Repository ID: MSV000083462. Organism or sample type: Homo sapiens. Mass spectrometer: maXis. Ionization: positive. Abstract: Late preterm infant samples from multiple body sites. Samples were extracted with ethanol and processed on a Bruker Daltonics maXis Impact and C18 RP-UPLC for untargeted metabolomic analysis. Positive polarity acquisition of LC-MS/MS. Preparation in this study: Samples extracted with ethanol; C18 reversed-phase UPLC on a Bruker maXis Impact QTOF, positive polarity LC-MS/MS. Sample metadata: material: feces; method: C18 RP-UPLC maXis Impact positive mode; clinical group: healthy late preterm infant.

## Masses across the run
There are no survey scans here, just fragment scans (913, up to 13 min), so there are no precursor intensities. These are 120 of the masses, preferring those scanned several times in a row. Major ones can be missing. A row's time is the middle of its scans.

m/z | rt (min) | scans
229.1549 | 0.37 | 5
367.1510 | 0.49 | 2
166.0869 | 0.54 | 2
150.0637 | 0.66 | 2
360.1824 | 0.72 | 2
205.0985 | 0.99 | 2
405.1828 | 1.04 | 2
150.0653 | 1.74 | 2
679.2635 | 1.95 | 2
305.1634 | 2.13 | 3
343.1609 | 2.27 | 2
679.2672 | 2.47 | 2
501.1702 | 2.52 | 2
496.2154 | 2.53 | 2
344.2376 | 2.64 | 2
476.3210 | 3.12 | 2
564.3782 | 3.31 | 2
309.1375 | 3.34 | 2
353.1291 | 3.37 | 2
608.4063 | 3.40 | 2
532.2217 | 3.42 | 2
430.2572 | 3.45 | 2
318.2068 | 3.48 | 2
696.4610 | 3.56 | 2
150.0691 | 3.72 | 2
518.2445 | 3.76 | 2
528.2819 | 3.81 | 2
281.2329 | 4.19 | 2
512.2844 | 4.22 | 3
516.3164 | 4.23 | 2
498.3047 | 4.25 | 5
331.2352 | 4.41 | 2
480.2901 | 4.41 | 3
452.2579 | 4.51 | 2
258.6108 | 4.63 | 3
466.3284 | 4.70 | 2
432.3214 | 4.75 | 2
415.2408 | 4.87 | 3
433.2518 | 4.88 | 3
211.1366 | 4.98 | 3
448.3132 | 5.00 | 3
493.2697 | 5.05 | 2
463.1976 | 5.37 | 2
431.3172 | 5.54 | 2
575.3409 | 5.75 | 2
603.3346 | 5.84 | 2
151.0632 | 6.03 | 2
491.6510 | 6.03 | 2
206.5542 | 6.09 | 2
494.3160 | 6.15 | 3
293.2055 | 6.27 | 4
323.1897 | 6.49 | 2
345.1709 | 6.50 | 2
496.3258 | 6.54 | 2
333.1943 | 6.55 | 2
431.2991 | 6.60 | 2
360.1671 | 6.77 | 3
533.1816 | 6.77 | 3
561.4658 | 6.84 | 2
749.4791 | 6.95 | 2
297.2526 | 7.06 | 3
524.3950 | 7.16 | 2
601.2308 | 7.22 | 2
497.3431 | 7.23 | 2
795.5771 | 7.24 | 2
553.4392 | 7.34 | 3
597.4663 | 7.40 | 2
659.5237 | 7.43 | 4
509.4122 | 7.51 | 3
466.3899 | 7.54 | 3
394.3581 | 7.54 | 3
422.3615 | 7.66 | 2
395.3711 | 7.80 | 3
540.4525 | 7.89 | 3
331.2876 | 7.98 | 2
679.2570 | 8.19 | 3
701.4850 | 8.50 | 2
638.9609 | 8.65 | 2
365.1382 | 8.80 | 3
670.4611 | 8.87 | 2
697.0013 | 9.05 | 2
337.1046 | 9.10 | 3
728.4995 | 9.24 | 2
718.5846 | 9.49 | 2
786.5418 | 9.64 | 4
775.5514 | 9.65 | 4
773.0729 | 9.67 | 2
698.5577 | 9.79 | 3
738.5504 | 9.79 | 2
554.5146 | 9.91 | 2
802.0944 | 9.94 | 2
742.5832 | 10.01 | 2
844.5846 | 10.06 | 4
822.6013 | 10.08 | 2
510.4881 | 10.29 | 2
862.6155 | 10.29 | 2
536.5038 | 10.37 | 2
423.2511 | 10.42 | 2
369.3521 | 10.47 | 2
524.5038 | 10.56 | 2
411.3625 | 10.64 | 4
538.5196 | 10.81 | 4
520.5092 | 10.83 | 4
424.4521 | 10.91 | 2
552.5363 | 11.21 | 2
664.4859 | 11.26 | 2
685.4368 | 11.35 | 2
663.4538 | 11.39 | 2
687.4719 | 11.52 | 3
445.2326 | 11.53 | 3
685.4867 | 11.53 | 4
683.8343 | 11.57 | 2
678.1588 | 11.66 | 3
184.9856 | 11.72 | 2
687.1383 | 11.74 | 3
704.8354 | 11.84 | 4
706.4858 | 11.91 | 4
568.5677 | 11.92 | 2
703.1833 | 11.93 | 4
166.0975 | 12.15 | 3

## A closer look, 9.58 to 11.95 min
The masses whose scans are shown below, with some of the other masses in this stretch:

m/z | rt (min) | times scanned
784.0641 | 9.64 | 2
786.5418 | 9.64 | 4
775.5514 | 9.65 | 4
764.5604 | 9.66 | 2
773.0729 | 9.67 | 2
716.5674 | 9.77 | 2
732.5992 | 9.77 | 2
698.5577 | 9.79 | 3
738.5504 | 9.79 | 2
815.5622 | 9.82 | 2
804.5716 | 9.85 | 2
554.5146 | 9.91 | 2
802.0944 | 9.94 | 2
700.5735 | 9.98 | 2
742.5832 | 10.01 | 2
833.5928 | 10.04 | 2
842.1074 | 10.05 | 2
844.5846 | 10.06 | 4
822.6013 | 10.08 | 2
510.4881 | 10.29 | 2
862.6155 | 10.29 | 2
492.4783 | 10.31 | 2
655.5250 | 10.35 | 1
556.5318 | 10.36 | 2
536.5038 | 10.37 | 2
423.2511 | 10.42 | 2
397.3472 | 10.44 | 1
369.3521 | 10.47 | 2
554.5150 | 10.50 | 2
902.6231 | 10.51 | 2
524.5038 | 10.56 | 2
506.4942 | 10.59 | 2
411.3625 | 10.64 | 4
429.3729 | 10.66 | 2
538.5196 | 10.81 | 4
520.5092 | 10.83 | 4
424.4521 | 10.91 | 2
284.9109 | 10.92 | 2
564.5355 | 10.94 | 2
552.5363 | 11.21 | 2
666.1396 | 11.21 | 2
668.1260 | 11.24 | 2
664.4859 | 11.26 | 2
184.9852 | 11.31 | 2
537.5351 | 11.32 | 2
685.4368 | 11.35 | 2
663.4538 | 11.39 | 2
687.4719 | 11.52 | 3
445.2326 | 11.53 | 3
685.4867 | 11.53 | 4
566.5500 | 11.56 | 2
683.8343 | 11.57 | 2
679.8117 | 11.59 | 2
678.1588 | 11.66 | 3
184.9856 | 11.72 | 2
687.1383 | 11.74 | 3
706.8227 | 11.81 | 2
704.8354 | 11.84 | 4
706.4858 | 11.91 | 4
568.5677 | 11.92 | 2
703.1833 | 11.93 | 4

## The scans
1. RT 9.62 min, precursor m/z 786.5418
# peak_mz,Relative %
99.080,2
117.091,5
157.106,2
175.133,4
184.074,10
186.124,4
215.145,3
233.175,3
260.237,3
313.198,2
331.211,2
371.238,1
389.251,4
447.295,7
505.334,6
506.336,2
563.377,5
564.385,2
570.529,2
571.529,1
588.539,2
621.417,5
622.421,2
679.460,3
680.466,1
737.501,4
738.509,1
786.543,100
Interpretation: Tentative composition C44H78NNaO7P+. Another ion of the same compound would help confirm this. (p = 0.81).
Annotated peaks: m/z 99.080 C6H11O+; m/z 117.091 C6H13O2+; m/z 175.133 C9H19O3+; m/z 233.175 C12H25O4+; m/z 260.237 C18H30N+; m/z 371.238 C27H31O+; m/z 505.334 C29H48NO4P+•; m/z 621.417 C35H60NO6P+•; m/z 679.460 C38H66NO7P+•; m/z 786.543 precursor

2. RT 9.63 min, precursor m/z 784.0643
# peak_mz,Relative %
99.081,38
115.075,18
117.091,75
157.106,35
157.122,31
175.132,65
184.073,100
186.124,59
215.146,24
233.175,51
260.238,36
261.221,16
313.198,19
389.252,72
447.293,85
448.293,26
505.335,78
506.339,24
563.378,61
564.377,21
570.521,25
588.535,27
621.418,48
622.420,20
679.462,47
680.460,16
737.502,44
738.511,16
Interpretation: Low-mass fragments fit 99.081 C6H11O+.

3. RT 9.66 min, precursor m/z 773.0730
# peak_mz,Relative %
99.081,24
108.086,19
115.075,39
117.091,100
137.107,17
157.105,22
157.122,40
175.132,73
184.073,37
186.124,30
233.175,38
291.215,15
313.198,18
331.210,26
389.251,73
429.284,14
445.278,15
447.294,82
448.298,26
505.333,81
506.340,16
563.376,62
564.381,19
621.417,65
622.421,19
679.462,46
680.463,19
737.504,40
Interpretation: Low-mass fragments fit 137.107 C8H13N2+, 99.081 C6H11O+.

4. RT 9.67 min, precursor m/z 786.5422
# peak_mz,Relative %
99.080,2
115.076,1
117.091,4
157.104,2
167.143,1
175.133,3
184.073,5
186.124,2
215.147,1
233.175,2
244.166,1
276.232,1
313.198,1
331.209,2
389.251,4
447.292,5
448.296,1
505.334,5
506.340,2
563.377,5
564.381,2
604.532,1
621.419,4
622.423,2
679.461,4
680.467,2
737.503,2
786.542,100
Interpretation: Tentative composition C44H78NNaO7P+. Another ion of the same compound would help confirm this. (p = 0.73).
Annotated peaks: m/z 99.080 C6H11O+; m/z 115.076 C6H11O2+; m/z 117.091 C6H13O2+; m/z 167.143 C11H19O+; m/z 175.133 C9H19O3+; m/z 233.175 C12H25O4+; m/z 276.232 C18H30NO+; m/z 447.292 C26H42NO3P+•; m/z 505.334 C29H48NO4P+•; m/z 604.532 C38H70NO4+; m/z 679.461 C38H66NO7P+•; m/z 786.542 precursor

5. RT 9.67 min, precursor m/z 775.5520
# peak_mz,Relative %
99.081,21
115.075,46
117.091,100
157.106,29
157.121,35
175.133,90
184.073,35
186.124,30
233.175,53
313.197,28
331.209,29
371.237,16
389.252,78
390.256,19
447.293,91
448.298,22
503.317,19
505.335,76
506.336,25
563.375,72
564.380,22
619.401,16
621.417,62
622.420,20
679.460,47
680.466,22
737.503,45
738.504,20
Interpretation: Low-mass fragments fit 99.081 C6H11O+.

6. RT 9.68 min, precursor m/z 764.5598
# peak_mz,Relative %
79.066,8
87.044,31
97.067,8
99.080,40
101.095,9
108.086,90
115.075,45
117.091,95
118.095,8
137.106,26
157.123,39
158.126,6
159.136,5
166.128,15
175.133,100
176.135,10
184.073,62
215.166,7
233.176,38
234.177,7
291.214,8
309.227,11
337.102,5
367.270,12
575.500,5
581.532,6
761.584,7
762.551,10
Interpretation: ether phosphatidylcholine; PC O-36:6; C44H78NO7P; [M+H]+.
Annotated peaks: m/z 87.044 C4H7O2+; m/z 99.080 C6H11O+; m/z 115.075 C6H11O2+; m/z 117.091 C6H13O2+; m/z 157.123 C9H17O2+; m/z 175.133 C9H19O3+; m/z 184.073 C5H15NO4P+; m/z 233.176 C12H25O4+; m/z 581.532 C40H69O2+

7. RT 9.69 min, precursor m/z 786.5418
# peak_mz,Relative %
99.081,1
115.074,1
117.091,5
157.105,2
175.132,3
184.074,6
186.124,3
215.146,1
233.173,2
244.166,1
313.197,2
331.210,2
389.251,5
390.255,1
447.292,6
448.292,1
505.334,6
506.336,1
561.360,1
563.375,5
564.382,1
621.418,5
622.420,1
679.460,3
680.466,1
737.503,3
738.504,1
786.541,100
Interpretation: Appears at about the same time as scan 6, and together they fit one molecule, C44H78NO7P, as [M+H]+ there and [M+Na]+ here. The ion is then C44H78NNaO7P+.
Annotated peaks: m/z 99.081 C6H11O+; m/z 117.091 C6H13O2+; m/z 175.132 C9H19O3+; m/z 244.166 C14H23NNaO+; m/z 313.197 C24H25+; m/z 447.292 C26H42NO3P+•; m/z 505.334 C29H48NO4P+•; m/z 561.360 C32H52NO5P+•; m/z 621.418 C35H60NO6P+•; m/z 679.460 C38H66NO7P+•; m/z 786.541 precursor

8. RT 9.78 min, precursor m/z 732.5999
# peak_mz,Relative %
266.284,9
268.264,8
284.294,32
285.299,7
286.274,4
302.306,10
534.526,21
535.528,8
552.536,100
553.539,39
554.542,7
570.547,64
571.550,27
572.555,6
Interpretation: Likely formula C41H81NO9 ([M+H]+, ion C41H82NO9+). (p = 0.99). Likely class: Sphingolipids.
Annotated peaks: m/z 266.284 C18H36N+; m/z 268.264 C17H34NO+; m/z 284.294 C18H38NO+; m/z 286.274 C17H36NO2+; m/z 302.306 C18H40NO2+; m/z 534.526 C35H68NO2+; m/z 552.536 C35H70NO3+; m/z 570.547 C35H72NO4+

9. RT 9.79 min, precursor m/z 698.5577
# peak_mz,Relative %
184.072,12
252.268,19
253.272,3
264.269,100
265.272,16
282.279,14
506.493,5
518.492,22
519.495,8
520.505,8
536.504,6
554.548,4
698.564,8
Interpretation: Fragments are those of a hexosylceramide. Mass fits HexCer 18:1;O2/16:1, C40H75NO8, as [M+H]+. Double-bond positions are not determined.
Annotated peaks: m/z 252.268 C17H34N+; m/z 264.269 C18H34N+; m/z 282.279 C18H36NO+; m/z 506.493 C33H64NO2+; m/z 518.492 C34H64NO2+; m/z 536.504 C34H66NO3+; m/z 554.548 C35H72NO3+; m/z 698.564 precursor

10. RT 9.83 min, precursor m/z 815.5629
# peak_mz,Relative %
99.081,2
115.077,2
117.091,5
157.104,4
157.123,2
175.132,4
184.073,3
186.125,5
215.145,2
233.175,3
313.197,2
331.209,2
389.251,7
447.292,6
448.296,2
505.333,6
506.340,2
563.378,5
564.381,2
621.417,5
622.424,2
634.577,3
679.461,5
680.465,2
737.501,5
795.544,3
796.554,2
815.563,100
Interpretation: Low-mass fragments fit 157.123 C9H17O2+, 99.081 C6H11O+.

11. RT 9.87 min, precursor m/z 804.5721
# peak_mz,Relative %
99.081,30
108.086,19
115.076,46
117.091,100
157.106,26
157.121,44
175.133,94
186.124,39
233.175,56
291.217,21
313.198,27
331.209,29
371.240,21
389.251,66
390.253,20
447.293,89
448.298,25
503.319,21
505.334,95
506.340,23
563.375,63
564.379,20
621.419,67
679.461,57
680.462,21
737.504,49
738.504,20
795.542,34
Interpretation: Low-mass fragments fit 115.076 C6H11O2+, 99.081 C6H11O+.

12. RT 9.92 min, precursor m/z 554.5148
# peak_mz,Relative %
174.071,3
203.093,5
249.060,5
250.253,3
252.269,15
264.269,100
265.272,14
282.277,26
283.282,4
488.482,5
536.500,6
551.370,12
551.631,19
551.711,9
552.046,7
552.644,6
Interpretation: A weak lead: Cer 34:1;O3, C34H67NO4, [M+H]+. This scan alone may not settle the call. (p = 0.51).
Annotated peaks: m/z 252.269 C17H34N+; m/z 264.269 C18H34N+; m/z 488.482 C33H62NO+

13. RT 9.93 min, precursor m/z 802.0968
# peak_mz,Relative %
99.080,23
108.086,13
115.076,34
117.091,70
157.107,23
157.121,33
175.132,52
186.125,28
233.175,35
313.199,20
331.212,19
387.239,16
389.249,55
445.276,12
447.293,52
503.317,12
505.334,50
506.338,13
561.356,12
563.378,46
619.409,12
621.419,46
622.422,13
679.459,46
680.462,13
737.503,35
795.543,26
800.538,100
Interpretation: Low-mass fragments fit 115.076 C6H11O2+.

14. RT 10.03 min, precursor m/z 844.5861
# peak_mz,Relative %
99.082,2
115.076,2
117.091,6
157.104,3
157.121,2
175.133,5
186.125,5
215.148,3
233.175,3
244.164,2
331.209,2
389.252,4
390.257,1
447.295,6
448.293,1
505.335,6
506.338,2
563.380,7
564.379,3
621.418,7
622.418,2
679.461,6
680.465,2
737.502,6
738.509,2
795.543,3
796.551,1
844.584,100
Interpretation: Low-mass fragments fit 115.076 C6H11O2+.

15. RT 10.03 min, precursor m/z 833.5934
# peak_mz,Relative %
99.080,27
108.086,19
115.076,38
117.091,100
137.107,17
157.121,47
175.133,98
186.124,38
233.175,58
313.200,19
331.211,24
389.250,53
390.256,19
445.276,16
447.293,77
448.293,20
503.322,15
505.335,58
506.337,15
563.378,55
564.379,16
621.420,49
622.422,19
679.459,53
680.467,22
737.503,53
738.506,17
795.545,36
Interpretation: Low-mass fragments fit 137.107 C8H13N2+, 115.076 C6H11O2+.

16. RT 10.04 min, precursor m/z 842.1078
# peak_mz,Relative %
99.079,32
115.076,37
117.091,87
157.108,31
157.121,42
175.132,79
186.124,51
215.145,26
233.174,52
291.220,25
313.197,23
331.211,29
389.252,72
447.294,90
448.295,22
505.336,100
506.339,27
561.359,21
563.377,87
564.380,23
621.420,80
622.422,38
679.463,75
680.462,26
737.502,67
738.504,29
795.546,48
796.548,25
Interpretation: Low-mass fragments fit 157.108 C6H13N4O+, 117.091 C6H13O2+, 115.076 C6H11O2+.

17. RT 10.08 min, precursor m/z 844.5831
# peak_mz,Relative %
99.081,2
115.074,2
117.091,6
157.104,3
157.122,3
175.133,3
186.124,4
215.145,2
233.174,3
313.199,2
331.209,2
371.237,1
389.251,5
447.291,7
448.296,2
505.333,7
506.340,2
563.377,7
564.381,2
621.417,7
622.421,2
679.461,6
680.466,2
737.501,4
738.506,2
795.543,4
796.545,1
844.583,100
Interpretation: Low-mass fragments fit 117.091 C6H13O2+, 99.081 C6H11O+.

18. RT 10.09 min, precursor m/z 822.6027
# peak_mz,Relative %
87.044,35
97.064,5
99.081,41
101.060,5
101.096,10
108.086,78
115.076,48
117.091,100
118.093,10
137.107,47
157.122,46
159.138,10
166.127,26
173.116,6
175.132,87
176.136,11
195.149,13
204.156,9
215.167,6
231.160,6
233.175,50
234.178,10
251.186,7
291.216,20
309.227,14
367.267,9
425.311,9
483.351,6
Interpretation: Low-mass fragments fit 137.107 C8H13N2+, 115.076 C6H11O2+, 99.081 C6H11O+, 87.044 C4H7O2+.

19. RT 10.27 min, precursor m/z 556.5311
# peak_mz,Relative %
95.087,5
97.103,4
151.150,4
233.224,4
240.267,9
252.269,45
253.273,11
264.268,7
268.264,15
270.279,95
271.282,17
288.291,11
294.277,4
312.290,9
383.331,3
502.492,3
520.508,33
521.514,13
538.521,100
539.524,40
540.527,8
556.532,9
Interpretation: Likely formula C34H69NO4 ([M+H]+, ion C34H70NO4+). (p = 0.99). Likely class: Sphingolipids.
Annotated peaks: m/z 252.269 C17H34N+; m/z 264.268 C18H34N+; m/z 268.264 C17H34NO+; m/z 270.279 C17H36NO+; m/z 288.291 C17H38NO2+; m/z 312.290 C19H38NO2+; m/z 520.508 C34H66NO2+ loss of 2 H2O; m/z 538.521 C34H68NO3+ loss of H2O; m/z 556.532 precursor

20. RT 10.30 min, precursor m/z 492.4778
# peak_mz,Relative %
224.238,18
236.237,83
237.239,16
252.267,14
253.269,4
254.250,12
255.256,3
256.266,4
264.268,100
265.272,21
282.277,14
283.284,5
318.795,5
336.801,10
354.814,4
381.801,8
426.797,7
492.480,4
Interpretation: [M+H-H2O]+ of Cer 32:1;O2, C32H63NO3 (rule-based lipid annotation).
Annotated peaks: m/z 224.238 C15H30N+; m/z 236.237 C16H30N+; m/z 252.267 C17H34N+; m/z 264.268 C18H34N+; m/z 492.480 precursor

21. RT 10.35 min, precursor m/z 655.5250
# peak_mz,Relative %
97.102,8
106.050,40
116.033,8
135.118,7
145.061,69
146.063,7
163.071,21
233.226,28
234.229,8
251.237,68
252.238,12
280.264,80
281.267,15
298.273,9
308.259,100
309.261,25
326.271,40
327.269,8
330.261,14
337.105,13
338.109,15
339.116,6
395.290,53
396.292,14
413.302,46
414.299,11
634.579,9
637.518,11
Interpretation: Likely formula C37H70N2O7 ([M+H]+, ion C37H71N2O7+). (p = 1.00).
Ranked candidates for C37H70N2O7 [M+H]+: 49% CC(C)CCCCCCCCCCCC(=O)OC(CCCCCCCCCCCC(C)C)CC(=O)NCC(=O)NC(CO)C(=O)O; 5% NAGlySer 15:0/17:0, CCCCCCCCCCCCCCC(=O)OC(CCCCCCCC)CCCCCCCC(=O)NCC(=O)NC(CO)C(=O)O; 46% not listed
Annotated peaks: m/z 97.102 C7H13+; m/z 106.050 C3H8NO3+; m/z 145.061 C5H9N2O3+; m/z 163.071 C5H11N2O4+; m/z 233.226 C17H29+; m/z 251.237 C17H31O+; m/z 280.264 C18H34NO+; m/z 298.273 C18H36NO2+; m/z 308.259 C19H34NO2+; m/z 326.271 C19H36NO3+; m/z 327.269 C23H35O+; m/z 395.290 C22H39N2O4+; m/z 413.302 C22H41N2O5+; m/z 637.518 C37H69N2O6+ loss of H2O

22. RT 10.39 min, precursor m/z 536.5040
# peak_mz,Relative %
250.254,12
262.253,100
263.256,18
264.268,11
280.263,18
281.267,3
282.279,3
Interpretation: Likely formula C34H65NO3 ([M+H]+, ion C34H66NO3+). (p = 0.95).
Annotated peaks: m/z 250.254 C17H32N+; m/z 262.253 C18H32N+; m/z 264.268 C18H34N+; m/z 280.263 C18H34NO+

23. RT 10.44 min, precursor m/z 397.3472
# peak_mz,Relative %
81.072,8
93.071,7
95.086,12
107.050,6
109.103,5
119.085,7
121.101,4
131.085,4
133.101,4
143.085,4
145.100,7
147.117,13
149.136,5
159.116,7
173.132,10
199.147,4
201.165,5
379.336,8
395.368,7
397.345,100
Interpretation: Composition C28H45O+; not identified further. (p = 1.00). Likely class: Steroids and steroid derivatives.
Ranked candidates for C28H44O [M+H]+: 22% ergosta-5,7,24(28)-trien-3beta-ol, C=C(CCC(C)C1CCC2C3=CC=C4CC(O)CCC4(C)C3CCC21C)C(C)C; 13% C=C(C)C(C)CCC(C)C1CCC2C3=CC=C4CC(O)CCC4(C)C3CCC21C; 7% Ergosta-5,24(28),25-trien-3-ol, C=C(C)C(=C)CCC(C)C1CCC2C3CC=C4CC(O)CCC4(C)C3CCC12C; 4% Ergosterol, CC(C)C(C)C=CC(C)C1CCC2C3=CC=C4CC(O)CCC4(C)C3CCC21C; 3% CC(C)C1C2C(C(C)C3CCC4C5CC=C6CC(O)CCC6(C)C5CCC34C)C12; 51% not listed
Annotated peaks: m/z 95.086 C7H11+; m/z 119.085 C9H11+; m/z 121.101 C9H13+; m/z 131.085 C10H11+; m/z 133.101 C10H13+; m/z 143.085 C11H11+; m/z 147.117 C11H15+; m/z 173.132 C13H17+; m/z 199.147 C15H19+; m/z 379.336 C28H43+ loss of H2O; m/z 397.345 precursor

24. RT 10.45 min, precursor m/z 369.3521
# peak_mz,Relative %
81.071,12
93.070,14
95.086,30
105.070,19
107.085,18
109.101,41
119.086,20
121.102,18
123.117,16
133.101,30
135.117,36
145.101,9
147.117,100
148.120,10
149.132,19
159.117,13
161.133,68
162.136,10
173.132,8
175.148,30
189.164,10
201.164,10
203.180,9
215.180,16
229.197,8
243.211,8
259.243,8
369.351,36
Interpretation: Composition C27H45+; not identified further. (p = 1.00). Likely class: Steroids and steroid derivatives.
Annotated peaks: m/z 81.071 C6H9+; m/z 93.070 C7H9+; m/z 95.086 C7H11+; m/z 105.070 C8H9+; m/z 107.085 C8H11+; m/z 109.101 C8H13+; m/z 119.086 C9H11+; m/z 121.102 C9H13+; m/z 123.117 C9H15+; m/z 133.101 C10H13+; m/z 135.117 C10H15+; m/z 145.101 C11H13+; m/z 147.117 C11H15+; m/z 149.132 C11H17+; m/z 159.117 C12H15+; m/z 161.133 C12H17+; m/z 173.132 C13H17+; m/z 175.148 C13H19+; m/z 189.164 C14H21+; m/z 201.164 C15H21+; m/z 203.180 C15H23+; m/z 215.180 C16H23+; m/z 243.211 C18H27+; m/z 259.243 C19H31+; m/z 369.351 precursor

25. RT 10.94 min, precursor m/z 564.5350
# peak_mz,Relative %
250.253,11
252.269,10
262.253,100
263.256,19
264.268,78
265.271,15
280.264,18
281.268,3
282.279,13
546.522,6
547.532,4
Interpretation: Lipid: Cer 36:2;O2 (C36H69NO3, [M+H]+).
Annotated peaks: m/z 250.253 C17H32N+; m/z 252.269 C17H34N+; m/z 262.253 C18H32N+; m/z 264.268 C18H34N+; m/z 280.264 C18H34NO+; m/z 282.279 C18H36NO+; m/z 546.522 C36H68NO2+ loss of H2O

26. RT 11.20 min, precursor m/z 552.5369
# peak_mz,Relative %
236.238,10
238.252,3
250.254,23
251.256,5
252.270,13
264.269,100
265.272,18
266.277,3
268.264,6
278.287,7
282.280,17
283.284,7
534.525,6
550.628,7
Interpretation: Fragments are those of a ceramide. Mass fits Cer 18:1;O2/17:0, C35H69NO3, as [M+H]+.
Annotated peaks: m/z 236.238 C16H30N+; m/z 250.254 C17H32N+; m/z 252.270 C17H34N+; m/z 264.269 C18H34N+; m/z 268.264 C17H34NO+; m/z 282.280 C18H36NO+; m/z 534.525 C35H68NO2+ loss of H2O

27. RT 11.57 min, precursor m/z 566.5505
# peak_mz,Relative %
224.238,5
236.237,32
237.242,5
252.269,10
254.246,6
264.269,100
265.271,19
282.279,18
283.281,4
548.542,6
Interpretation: ceramide; Cer 36:1;O2; C36H71NO3; [M+H]+.
Annotated peaks: m/z 224.238 C15H30N+; m/z 236.237 C16H30N+; m/z 252.269 C17H34N+; m/z 264.269 C18H34N+; m/z 282.279 C18H36NO+; m/z 548.542 C36H70NO2+ loss of H2O

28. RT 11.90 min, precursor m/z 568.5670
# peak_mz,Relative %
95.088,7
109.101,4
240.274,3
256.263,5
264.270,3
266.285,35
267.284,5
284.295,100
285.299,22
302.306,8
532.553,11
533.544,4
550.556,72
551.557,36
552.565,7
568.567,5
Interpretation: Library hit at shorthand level: Cer 36:0;O2 | C36H73NO3 | [M+H]+.
Annotated peaks: m/z 266.285 C18H36N+; m/z 284.295 C18H38NO+; m/z 302.306 C18H40NO2+; m/z 550.556 C36H72NO2+ loss of H2O; m/z 568.567 precursor

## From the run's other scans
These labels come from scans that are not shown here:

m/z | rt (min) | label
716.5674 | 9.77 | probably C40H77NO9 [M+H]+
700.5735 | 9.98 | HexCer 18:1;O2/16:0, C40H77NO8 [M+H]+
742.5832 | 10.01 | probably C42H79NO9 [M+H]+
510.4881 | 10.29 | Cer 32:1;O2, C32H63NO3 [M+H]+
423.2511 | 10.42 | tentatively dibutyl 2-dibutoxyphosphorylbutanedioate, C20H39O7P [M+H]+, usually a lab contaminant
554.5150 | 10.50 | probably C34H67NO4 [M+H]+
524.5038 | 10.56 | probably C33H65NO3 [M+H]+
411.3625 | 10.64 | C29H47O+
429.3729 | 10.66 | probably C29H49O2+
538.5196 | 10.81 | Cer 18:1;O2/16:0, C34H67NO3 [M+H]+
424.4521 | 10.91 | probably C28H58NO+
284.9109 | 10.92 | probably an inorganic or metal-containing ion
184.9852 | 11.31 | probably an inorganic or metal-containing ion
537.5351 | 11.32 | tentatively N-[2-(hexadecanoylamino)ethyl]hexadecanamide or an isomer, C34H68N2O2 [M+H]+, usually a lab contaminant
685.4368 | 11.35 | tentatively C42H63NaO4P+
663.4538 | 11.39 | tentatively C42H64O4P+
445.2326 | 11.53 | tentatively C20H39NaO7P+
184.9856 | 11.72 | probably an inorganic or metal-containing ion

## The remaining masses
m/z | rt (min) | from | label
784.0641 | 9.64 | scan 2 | not assigned
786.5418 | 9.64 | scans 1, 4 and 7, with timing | probably [M+Na]+ of the molecule that gives 764.5604 (PC O-36:6)
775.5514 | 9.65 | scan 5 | not assigned
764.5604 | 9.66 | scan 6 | PC O-36:6, C44H78NO7P [M+H]+
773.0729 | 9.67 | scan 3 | not assigned
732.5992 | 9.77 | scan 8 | probably C41H81NO9 [M+H]+
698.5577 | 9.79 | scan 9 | HexCer 18:1;O2/16:1, C40H75NO8 [M+H]+
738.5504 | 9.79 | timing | probably [M+Na]+ of the molecule that gives 716.5674 (C40H77NO9)
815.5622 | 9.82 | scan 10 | not assigned
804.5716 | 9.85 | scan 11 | not assigned
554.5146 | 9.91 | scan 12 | tentatively Cer 34:1;O3, C34H67NO4 [M+H]+
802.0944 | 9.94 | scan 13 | not assigned
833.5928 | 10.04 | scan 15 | not assigned
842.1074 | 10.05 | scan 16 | not assigned
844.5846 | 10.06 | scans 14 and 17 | not assigned
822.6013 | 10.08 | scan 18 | not assigned
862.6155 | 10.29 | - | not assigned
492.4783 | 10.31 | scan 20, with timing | probably [M+H-H2O]+ of the molecule that gives 510.4881 (Cer 32:1;O2)
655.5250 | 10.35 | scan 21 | probably C37H70N2O7 [M+H]+
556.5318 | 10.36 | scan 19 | probably C34H69NO4 [M+H]+
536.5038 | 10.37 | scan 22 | probably C34H65NO3 [M+H]+
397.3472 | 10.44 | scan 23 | C28H45O+
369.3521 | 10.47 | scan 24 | C27H45+
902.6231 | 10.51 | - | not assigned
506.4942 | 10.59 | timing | probably [M+H-H2O]+ of the molecule that gives 524.5038 (C33H65NO3)
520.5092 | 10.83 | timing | probably [M+H-H2O]+ of the molecule that gives 538.5196 (Cer 18:1;O2/16:0)
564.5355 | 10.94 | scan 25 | Cer 36:2;O2, C36H69NO3 [M+H]+
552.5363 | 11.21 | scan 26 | Cer 18:1;O2/17:0, C35H69NO3 [M+H]+
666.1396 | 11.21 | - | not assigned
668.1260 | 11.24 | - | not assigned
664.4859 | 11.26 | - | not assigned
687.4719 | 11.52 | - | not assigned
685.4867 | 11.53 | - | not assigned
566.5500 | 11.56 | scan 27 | Cer 36:1;O2, C36H71NO3 [M+H]+
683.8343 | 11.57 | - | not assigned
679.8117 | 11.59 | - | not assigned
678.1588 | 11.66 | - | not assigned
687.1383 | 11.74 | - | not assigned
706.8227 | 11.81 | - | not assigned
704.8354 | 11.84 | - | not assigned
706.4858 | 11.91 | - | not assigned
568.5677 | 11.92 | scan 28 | putatively Cer 36:0;O2, C36H73NO3 [M+H]+
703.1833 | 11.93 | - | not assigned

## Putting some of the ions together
- At 9.66 min, 2 masses probably come from one molecule, PC O-36:6 (C44H78NO7P): 764.5604 [M+H]+ and 786.5418 [M+Na]+.
- At 9.77 min, 2 masses probably come from one molecule, C40H77NO9: 716.5674 [M+H]+ and 738.5504 [M+Na]+.
- At 10.29 min, 2 masses probably come from one molecule, Cer 32:1;O2 (C32H63NO3): 510.4881 [M+H]+ and 492.4783 [M+H-H2O]+.
- At 10.56 min, 2 masses probably come from one molecule, C33H65NO3: 524.5038 [M+H]+ and 506.4942 [M+H-H2O]+.
- At 10.81 min, 2 masses probably come from one molecule, Cer 18:1;O2/16:0 (C34H67NO3): 538.5196 [M+H]+ and 520.5092 [M+H-H2O]+.